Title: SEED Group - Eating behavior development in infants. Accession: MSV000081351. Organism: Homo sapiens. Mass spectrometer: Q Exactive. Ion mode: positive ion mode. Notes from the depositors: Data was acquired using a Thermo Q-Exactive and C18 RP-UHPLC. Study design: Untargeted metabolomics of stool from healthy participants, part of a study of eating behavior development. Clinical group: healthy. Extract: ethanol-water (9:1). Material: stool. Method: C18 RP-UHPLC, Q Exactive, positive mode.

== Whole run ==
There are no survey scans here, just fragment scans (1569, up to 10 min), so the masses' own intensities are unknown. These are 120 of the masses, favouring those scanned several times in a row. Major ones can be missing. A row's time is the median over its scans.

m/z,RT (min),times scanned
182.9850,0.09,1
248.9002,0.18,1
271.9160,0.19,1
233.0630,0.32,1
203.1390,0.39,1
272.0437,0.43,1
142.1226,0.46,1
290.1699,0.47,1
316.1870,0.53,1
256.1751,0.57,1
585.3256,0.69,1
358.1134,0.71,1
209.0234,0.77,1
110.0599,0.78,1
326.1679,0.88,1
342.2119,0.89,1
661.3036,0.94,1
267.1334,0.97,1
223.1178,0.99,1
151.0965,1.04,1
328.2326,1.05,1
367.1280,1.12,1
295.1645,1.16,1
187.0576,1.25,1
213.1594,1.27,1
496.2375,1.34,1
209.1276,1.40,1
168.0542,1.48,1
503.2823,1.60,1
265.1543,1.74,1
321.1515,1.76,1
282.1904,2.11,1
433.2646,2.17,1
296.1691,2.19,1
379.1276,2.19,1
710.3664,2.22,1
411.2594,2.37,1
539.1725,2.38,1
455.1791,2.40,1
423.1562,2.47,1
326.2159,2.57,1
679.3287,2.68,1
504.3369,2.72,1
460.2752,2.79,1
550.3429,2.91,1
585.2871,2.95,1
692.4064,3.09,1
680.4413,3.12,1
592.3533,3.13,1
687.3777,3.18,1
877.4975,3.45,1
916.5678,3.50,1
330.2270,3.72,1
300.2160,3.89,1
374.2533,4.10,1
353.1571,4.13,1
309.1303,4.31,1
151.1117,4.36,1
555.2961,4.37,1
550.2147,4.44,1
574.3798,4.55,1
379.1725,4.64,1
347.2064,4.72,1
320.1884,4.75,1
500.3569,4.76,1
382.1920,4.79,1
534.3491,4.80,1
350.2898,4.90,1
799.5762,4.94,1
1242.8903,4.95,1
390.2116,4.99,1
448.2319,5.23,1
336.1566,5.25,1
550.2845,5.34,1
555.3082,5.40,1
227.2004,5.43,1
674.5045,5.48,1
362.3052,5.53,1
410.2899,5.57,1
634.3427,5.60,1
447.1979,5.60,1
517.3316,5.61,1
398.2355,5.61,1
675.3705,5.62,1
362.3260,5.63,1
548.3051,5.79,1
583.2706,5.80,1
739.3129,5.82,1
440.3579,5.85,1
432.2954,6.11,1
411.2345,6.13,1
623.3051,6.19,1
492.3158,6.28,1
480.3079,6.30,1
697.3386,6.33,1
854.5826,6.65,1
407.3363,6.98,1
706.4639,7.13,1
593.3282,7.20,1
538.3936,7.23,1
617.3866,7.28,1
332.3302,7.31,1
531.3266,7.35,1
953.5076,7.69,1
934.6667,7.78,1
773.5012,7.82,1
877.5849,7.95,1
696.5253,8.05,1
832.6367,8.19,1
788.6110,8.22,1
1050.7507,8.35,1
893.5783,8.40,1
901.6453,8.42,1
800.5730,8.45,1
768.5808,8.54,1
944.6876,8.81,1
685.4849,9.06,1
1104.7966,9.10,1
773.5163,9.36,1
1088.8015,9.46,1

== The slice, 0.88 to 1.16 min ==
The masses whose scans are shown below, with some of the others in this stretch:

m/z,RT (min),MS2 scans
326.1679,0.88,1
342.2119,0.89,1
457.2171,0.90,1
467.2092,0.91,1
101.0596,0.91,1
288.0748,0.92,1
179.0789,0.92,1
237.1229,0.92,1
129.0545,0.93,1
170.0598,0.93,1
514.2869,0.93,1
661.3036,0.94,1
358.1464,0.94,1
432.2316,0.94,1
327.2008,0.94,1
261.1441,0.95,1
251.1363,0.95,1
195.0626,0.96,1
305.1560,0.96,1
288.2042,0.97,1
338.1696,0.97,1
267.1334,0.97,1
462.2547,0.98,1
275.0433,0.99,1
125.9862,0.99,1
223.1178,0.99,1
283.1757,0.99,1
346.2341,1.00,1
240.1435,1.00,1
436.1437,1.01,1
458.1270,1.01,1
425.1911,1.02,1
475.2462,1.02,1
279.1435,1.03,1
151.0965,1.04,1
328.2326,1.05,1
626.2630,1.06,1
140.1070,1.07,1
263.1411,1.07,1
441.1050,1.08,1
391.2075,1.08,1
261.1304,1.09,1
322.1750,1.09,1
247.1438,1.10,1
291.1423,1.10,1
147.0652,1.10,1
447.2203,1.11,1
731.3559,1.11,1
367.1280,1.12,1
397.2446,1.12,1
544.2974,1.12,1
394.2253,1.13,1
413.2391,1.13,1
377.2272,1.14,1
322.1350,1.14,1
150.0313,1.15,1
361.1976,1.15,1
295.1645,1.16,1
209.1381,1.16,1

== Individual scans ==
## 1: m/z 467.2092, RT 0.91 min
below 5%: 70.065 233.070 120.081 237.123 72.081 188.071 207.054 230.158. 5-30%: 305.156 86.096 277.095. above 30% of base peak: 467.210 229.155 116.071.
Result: Mass differences fit C6H10O5 to 305.156. By mass alone: 120.081 C8H10N+, 116.071 C5H10NO2+, 86.096 C5H12N+, 72.081 C4H10N+, 70.065 C4H8N+. Often a marker: 86.096 (leucine or isoleucine immonium); isomers are possible.

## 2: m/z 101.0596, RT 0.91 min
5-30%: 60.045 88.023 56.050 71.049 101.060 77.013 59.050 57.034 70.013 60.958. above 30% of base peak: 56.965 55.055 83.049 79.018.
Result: Tentative composition C5H9O2+. Some main peaks are unassigned, so the spectrum may be mixed.

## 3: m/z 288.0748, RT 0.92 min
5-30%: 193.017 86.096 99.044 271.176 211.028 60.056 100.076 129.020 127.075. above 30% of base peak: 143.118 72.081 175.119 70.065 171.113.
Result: By mass alone: 171.113 C8H15N2O2+, 127.075 C7H11O2+, 100.076 C5H10NO+, 99.044 C5H7O2+, 86.096 C5H12N+, 72.081 C4H10N+, 70.065 C4H8N+. Often a marker: 86.096 (leucine or isoleucine immonium), 70.065 (proline immonium); isomers are possible.

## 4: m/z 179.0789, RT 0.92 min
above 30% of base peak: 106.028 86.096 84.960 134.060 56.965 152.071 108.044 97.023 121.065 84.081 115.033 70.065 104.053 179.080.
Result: By mass alone: 86.096 C5H12N+, 84.081 C5H10N+, 70.065 C4H8N+. Often a marker: 86.096 (leucine or isoleucine immonium), 84.081 (lysine or pipecolate immonium), 70.065 (proline immonium); isomers are possible.

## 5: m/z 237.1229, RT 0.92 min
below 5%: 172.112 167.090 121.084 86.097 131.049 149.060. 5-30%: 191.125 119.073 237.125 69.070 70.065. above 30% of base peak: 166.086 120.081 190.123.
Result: C12H17N2O3+; most likely C12H16N2O3 as [M+H]+. No structure assigned. Likely class: Carboxylic acids and derivatives.
Peak formulas, by exact mass:
- 69.070: C5H9+
- 70.065: C4H8N+
- 120.081: C8H10N+
- 166.086: C9H12NO2+
- 237.125: C12H17N2O3+ precursor

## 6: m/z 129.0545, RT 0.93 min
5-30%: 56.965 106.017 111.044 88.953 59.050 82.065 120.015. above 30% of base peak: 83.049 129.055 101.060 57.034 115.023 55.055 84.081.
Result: Mass differences fit H2O to 111.044, CO to 101.060, CH2O2 to 83.049, C2H2O3 to 55.055. By mass alone: 111.044 C6H7O2+, 101.060 C5H9O2+, 83.049 C5H7O+, 59.050 C3H7O+, 57.034 C3H5O+, 55.055 C4H7+.

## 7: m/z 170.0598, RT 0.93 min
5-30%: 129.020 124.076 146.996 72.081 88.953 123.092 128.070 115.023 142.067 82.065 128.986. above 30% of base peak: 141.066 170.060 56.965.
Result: Tentative composition C11H8NO+. This scan alone may not settle the call. Some main peaks are unassigned, so the spectrum may be mixed.

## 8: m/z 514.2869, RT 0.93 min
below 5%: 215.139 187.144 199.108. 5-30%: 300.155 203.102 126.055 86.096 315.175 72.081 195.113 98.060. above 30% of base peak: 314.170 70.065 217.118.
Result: C23H40N5O8+; most likely C23H39N5O8 as [M+H]+. No structure assigned. Likely class: Polypeptides.
Peak formulas, by exact mass:
- 70.065: C4H8N+
- 72.081: C4H10N+
- 86.096: C5H12N+
- 98.060: C5H8NO+
- 126.055: C6H8NO2+
- 187.144: C9H19N2O2+
- 195.113: C10H15N2O2+
- 203.102: C8H15N2O4+
- 215.139: C10H19N2O3+
- 217.118: C9H17N2O4+
- 300.155: C13H22N3O5+
- 314.170: C14H24N3O5+

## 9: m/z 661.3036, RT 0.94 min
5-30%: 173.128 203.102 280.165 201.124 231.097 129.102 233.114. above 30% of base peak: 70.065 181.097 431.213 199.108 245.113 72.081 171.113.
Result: By mass alone: 173.128 C8H17N2O2+, 171.113 C8H15N2O2+, 129.102 C6H13N2O+, 72.081 C4H10N+, 70.065 C4H8N+. Often a marker: 70.065 (proline immonium); isomers are possible. Formula candidates: C27H45N6O13+, score 0.09.

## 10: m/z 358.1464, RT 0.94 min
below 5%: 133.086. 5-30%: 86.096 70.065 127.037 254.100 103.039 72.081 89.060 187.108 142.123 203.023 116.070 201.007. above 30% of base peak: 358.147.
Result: C14H25NNaO8+; most likely C14H25NO8 as [M+Na]+. No structure assigned. This ion alone may not settle the call.
Peak formulas, by exact mass:
- 70.065: C4H8N+
- 72.081: C4H10N+
- 86.096: C5H12N+
- 89.060: C4H9O2+
- 103.039: C4H7O3+
- 116.070: C5H10NO2+
- 127.037: C4H8NaO3+
- 142.123: C8H16NO+
- 254.100: C10H17NNaO5+
- 358.147: C14H25NNaO8+ precursor

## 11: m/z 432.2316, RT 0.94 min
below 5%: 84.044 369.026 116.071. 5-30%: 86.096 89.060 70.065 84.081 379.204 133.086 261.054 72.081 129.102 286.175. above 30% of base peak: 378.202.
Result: By mass alone: 129.102 C6H13N2O+, 89.060 C4H9O2+, 86.096 C5H12N+, 84.081 C5H10N+, 72.081 C4H10N+, 70.065 C4H8N+. Often a marker: 86.096 (leucine or isoleucine immonium); isomers are possible.

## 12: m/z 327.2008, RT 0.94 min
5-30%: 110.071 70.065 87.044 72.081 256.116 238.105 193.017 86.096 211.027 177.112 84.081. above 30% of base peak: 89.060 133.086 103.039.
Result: By mass alone: 110.071 C5H8N3+, 103.039 C4H7O3+, 89.060 C4H9O2+, 87.044 C4H7O2+, 86.096 C5H12N+, 84.081 C5H10N+, 72.081 C4H10N+, 70.065 C4H8N+. Often a marker: 110.071 (histidine immonium), 89.060 (polyethylene glycol unit), 70.065 (proline immonium); isomers are possible.

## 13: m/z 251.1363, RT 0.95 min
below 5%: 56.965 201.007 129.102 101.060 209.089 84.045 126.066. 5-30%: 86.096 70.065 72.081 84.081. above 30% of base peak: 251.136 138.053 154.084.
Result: Tentative composition C11H20N2NaO3+. Likely class: Carboxylic acids and derivatives.
Peak formulas, by exact mass:
- 70.065: C4H8N+
- 72.081: C4H10N+
- 84.045: C4H6NO+
- 84.081: C5H10N+
- 86.096: C5H12N+
- 101.060: C5H9O2+
- 129.102: C6H13N2O+
- 138.053: C5H9NNaO2+
- 154.084: C6H13NNaO2+
- 209.089: C8H14N2NaO3+
- 251.136: C11H20N2NaO3+ precursor

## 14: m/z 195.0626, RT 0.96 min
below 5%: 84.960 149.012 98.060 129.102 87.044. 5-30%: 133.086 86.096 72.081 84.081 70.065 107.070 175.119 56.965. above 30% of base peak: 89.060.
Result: By mass alone: 107.070 C4H11O3+, 89.060 C4H9O2+. Often a marker: 89.060 (polyethylene glycol unit); isomers are possible.

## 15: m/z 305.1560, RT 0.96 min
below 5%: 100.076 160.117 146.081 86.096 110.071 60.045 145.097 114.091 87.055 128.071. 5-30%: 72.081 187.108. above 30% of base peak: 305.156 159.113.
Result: By mass alone: 110.071 C5H8N3+, 100.076 C5H10NO+, 87.055 C3H7N2O+, 86.096 C5H12N+, 72.081 C4H10N+, 60.045 C2H6NO+.

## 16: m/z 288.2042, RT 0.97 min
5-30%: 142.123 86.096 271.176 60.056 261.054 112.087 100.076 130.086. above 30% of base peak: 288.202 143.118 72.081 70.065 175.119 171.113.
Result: C12H26N5O3+; most likely C12H25N5O3 as [M+H]+. No structure assigned.
Peak formulas, by exact mass:
- 70.065: C4H8N+
- 72.081: C4H10N+
- 86.096: C5H12N+
- 100.076: C5H10NO+
- 112.087: C5H10N3+
- 130.086: C6H12NO2+
- 142.123: C8H16NO+
- 143.118: C7H15N2O+
- 171.113: C8H15N2O2+
- 175.119: C6H15N4O2+
- 271.176: C12H23N4O3+
- 288.202: C12H26N5O3+ precursor

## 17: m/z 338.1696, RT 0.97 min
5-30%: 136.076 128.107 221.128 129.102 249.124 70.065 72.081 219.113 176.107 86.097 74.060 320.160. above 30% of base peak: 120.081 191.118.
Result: [M+H]+ of C16H23N3O5; a weak lead is Thr-Ala-Phe, CC(NC(=O)C(N)C(C)O)C(=O)NC(Cc1ccccc1)C(=O)O or something close to it.
Peak formulas, by exact mass:
- 70.065: C4H8N+
- 72.081: C4H10N+
- 74.060: C3H8NO+
- 86.097: C5H12N+
- 120.081: C8H10N+
- 128.107: C7H14NO+
- 129.102: C6H13N2O+
- 136.076: C8H10NO+
- 176.107: C11H14NO+
- 191.118: C11H15N2O+
- 219.113: C12H15N2O2+
- 221.128: C12H17N2O2+
- 249.124: C13H17N2O3+
- 320.160: C16H22N3O4+

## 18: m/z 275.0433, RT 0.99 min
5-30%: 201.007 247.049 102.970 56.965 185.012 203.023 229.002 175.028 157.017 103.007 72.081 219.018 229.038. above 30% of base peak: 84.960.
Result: Reads as calcium adduct ion (CaC9H15O7+).

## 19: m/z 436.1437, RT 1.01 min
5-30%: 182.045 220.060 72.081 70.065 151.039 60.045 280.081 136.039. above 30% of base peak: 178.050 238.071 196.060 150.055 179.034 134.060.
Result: Composition C17H26NO12+; not identified further.
Peak formulas, by exact mass:
- 60.045: C2H6NO+
- 70.065: C4H8N+
- 72.081: C4H10N+
- 134.060: C8H8NO+
- 136.039: C7H6NO2+
- 150.055: C8H8NO2+
- 151.039: C8H7O3+
- 178.050: C9H8NO3+
- 179.034: C9H7O4+
- 182.045: C8H8NO4+
- 196.060: C9H10NO4+
- 220.060: C11H10NO4+
- 238.071: C11H12NO5+

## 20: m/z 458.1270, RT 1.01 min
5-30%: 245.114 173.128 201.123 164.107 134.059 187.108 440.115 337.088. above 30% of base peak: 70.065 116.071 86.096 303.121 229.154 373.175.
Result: C17H25NNaO12+; most likely C17H25NO12 as [M+Na]+. No structure assigned. This ion alone may not settle the call.
Peak formulas, by exact mass:
- 70.065: C4H8N+
- 86.096: C5H12N+
- 116.071: C5H10NO2+
- 134.059: C8H8NO+
- 164.107: C10H14NO+
- 337.088: C14H18NaO8+
- 440.115: C17H23NNaO11+

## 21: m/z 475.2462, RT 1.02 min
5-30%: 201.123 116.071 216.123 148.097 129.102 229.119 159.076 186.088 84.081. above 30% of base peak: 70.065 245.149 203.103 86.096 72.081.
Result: By mass alone: 159.076 C6H11N2O3+, 148.097 C6H14NO3+, 129.102 C6H13N2O+, 116.071 C5H10NO2+, 86.096 C5H12N+, 84.081 C5H10N+, 72.081 C4H10N+, 70.065 C4H8N+. Often a marker: 86.096 (leucine or isoleucine immonium), 70.065 (proline immonium); isomers are possible. Formula candidates: C22H39N2O7S+, score 0.28.

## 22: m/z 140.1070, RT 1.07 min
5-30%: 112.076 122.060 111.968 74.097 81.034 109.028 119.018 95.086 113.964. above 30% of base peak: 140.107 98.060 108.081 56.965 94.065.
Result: C8H14NO+; most likely C8H13NO as [M+H]+. No structure assigned.
Peak formulas, by exact mass:
- 74.097: C4H12N+
- 81.034: C5H5O+
- 94.065: C6H8N+
- 95.086: C7H11+
- 98.060: C5H8NO+
- 108.081: C7H10N+
- 112.076: C6H10NO+
- 140.107: C8H14NO+ precursor

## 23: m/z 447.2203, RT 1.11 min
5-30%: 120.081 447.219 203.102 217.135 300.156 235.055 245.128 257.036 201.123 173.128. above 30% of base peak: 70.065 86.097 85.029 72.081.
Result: Tentative composition C20H32N4NaO6+. This ion alone may not settle the call.
Peak formulas, by exact mass:
- 70.065: C4H8N+
- 72.081: C4H10N+
- 85.029: C4H5O2+
- 86.097: C5H12N+
- 120.081: C8H10N+
- 173.128: C8H17N2O2+
- 201.123: C9H17N2O3+
- 203.102: C8H15N2O4+
- 245.128: C14H17N2O2+
- 300.156: C13H22N3O5+
- 447.219: C20H32N4NaO6+ precursor

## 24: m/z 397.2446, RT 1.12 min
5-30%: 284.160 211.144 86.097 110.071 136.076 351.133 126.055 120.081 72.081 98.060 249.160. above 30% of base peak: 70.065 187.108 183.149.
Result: C19H33N4O5+; most likely C19H32N4O5 as [M+H]+. No structure assigned. Likely class: Polypeptides.
Peak formulas, by exact mass:
- 70.065: C4H8N+
- 72.081: C4H10N+
- 86.097: C5H12N+
- 98.060: C5H8NO+
- 110.071: C5H8N3+
- 120.081: C8H10N+
- 126.055: C6H8NO2+
- 136.076: C8H10NO+
- 183.149: C10H19N2O+
- 187.108: C8H15N2O3+
- 211.144: C11H19N2O2+
- 249.160: C14H21N2O2+
- 284.160: C13H22N3O4+
Structure candidates for C19H32N4O5 [M+H]+, most likely first:
- CC(C)CC(N)C(=O)N1CCCC1C(=O)N1CCCC1C(=O)NC(C)C(=O)O (in silico) 7%
- CCC(C)C(N)C(=O)N1CCCC1C(=O)N1CCCC1C(=O)NC(C)C(=O)O (in silico) 7%
- something else 86%

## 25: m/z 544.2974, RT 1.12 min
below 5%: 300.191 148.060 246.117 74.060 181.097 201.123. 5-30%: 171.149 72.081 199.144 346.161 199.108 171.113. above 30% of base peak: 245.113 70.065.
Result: C24H42N5O9+; most likely C24H41N5O9 as [M+H]+. No structure assigned. Likely class: Polypeptides.
Peak formulas, by exact mass:
- 70.065: C4H8N+
- 72.081: C4H10N+
- 148.060: C5H10NO4+
- 171.113: C8H15N2O2+
- 171.149: C9H19N2O+
- 199.108: C9H15N2O3+
- 199.144: C10H19N2O2+
- 245.113: C10H17N2O5+
- 300.191: C14H26N3O4+
- 346.161: C14H24N3O7+
Structure candidates for C24H41N5O9 [M+H]+, most likely first:
- CC(C)C(N)C(=O)NC(C(=O)NC(C(=O)N1CCCC1C(=O)NC(CCC(=O)O)C(=O)O)C(C)O)C(C)C (in silico) 16%
- something else 84%

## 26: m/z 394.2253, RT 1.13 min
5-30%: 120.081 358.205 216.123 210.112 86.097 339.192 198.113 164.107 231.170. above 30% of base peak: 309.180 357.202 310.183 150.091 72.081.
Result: By mass alone: 164.107 C10H14NO+, 150.091 C9H12NO+, 120.081 C8H10N+, 86.097 C5H12N+, 72.081 C4H10N+. Often a marker: 120.081 (phenylalanine immonium), 86.097 (leucine or isoleucine immonium); isomers are possible.

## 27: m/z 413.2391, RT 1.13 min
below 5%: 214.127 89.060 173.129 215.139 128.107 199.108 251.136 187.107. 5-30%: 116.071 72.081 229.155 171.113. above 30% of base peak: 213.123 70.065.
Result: C19H33N4O6+; most likely C19H32N4O6 as [M+H]+. No structure assigned. Likely class: Polypeptides.
Peak formulas, by exact mass:
- 70.065: C4H8N+
- 72.081: C4H10N+
- 89.060: C4H9O2+
- 116.071: C5H10NO2+
- 171.113: C8H15N2O2+
- 173.129: C8H17N2O2+
- 213.123: C10H17N2O3+
- 229.155: C11H21N2O3+

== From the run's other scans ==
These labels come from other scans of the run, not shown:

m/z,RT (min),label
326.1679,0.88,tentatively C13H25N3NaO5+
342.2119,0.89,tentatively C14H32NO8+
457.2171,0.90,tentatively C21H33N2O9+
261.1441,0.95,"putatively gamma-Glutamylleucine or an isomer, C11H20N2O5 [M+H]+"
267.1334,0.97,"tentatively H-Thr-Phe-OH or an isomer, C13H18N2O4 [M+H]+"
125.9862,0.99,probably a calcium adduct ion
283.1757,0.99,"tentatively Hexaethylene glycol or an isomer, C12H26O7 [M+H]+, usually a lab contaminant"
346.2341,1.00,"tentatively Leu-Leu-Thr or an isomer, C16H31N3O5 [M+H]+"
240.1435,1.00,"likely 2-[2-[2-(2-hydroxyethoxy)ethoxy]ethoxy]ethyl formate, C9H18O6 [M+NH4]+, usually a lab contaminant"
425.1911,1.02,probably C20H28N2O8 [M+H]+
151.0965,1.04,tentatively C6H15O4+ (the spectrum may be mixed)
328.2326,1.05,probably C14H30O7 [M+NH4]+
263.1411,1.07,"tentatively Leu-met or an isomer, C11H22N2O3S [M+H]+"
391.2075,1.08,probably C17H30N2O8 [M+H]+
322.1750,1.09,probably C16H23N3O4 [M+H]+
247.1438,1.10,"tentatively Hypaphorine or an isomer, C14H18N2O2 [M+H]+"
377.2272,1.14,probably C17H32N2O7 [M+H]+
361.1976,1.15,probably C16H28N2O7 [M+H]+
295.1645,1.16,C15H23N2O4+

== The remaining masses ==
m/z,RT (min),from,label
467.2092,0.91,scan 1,unknown
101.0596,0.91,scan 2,tentatively C5H9O2+ (the spectrum may be mixed)
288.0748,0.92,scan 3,unknown
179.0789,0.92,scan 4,unknown
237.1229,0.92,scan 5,probably C12H16N2O3 [M+H]+
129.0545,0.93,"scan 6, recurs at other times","unknown (perhaps background, or a peak's tail)"
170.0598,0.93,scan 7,tentatively C11H8NO+ (the spectrum may be mixed)
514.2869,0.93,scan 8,probably C23H39N5O8 [M+H]+
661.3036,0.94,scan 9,unknown
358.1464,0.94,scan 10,probably C14H25NO8 [M+Na]+
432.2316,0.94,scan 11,unknown
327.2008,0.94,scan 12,unknown
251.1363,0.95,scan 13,tentatively C11H20N2NaO3+
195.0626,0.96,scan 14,unknown
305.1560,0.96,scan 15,unknown
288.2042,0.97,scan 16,probably C12H25N5O3 [M+H]+
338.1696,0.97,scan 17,"tentatively Thr-Ala-Phe or an isomer, C16H23N3O5 [M+H]+"
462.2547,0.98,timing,"probably [2M+NH4]+ of the molecule that gives 240.1435 (C9H18O6), usually a lab contaminant"
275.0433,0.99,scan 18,probably a calcium adduct ion
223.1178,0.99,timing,"probably [M+H]+ of the molecule that gives 240.1435 (C9H18O6), usually a lab contaminant"
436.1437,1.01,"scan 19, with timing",probably [M+H]+ of the molecule that gives 458.1270 (C17H25NO12)
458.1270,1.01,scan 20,probably C17H25NO12 [M+Na]+
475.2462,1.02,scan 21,unknown
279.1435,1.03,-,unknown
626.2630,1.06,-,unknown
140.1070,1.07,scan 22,probably C8H13NO [M+H]+
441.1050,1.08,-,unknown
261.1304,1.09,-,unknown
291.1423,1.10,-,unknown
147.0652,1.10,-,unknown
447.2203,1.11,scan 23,tentatively C20H32N4NaO6+
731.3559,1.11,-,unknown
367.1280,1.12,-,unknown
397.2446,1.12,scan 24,probably C19H32N4O5 [M+H]+
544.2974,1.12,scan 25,probably C24H41N5O9 [M+H]+
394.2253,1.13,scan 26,unknown
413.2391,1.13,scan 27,probably C19H32N4O6 [M+H]+
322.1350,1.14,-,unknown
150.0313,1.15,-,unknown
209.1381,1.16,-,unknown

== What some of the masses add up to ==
- At 1.00 min, 3 masses probably come from one molecule, likely 2-[2-[2-(2-hydroxyethoxy)ethoxy]ethoxy]ethyl formate (C9H18O6), usually a lab contaminant: 240.1435 [M+NH4]+, 223.1178 [M+H]+ and 462.2547 [2M+NH4]+.
- At 1.01 min, 2 masses probably come from one molecule, C17H25NO12: 458.1270 [M+Na]+ and 436.1437 [M+H]+.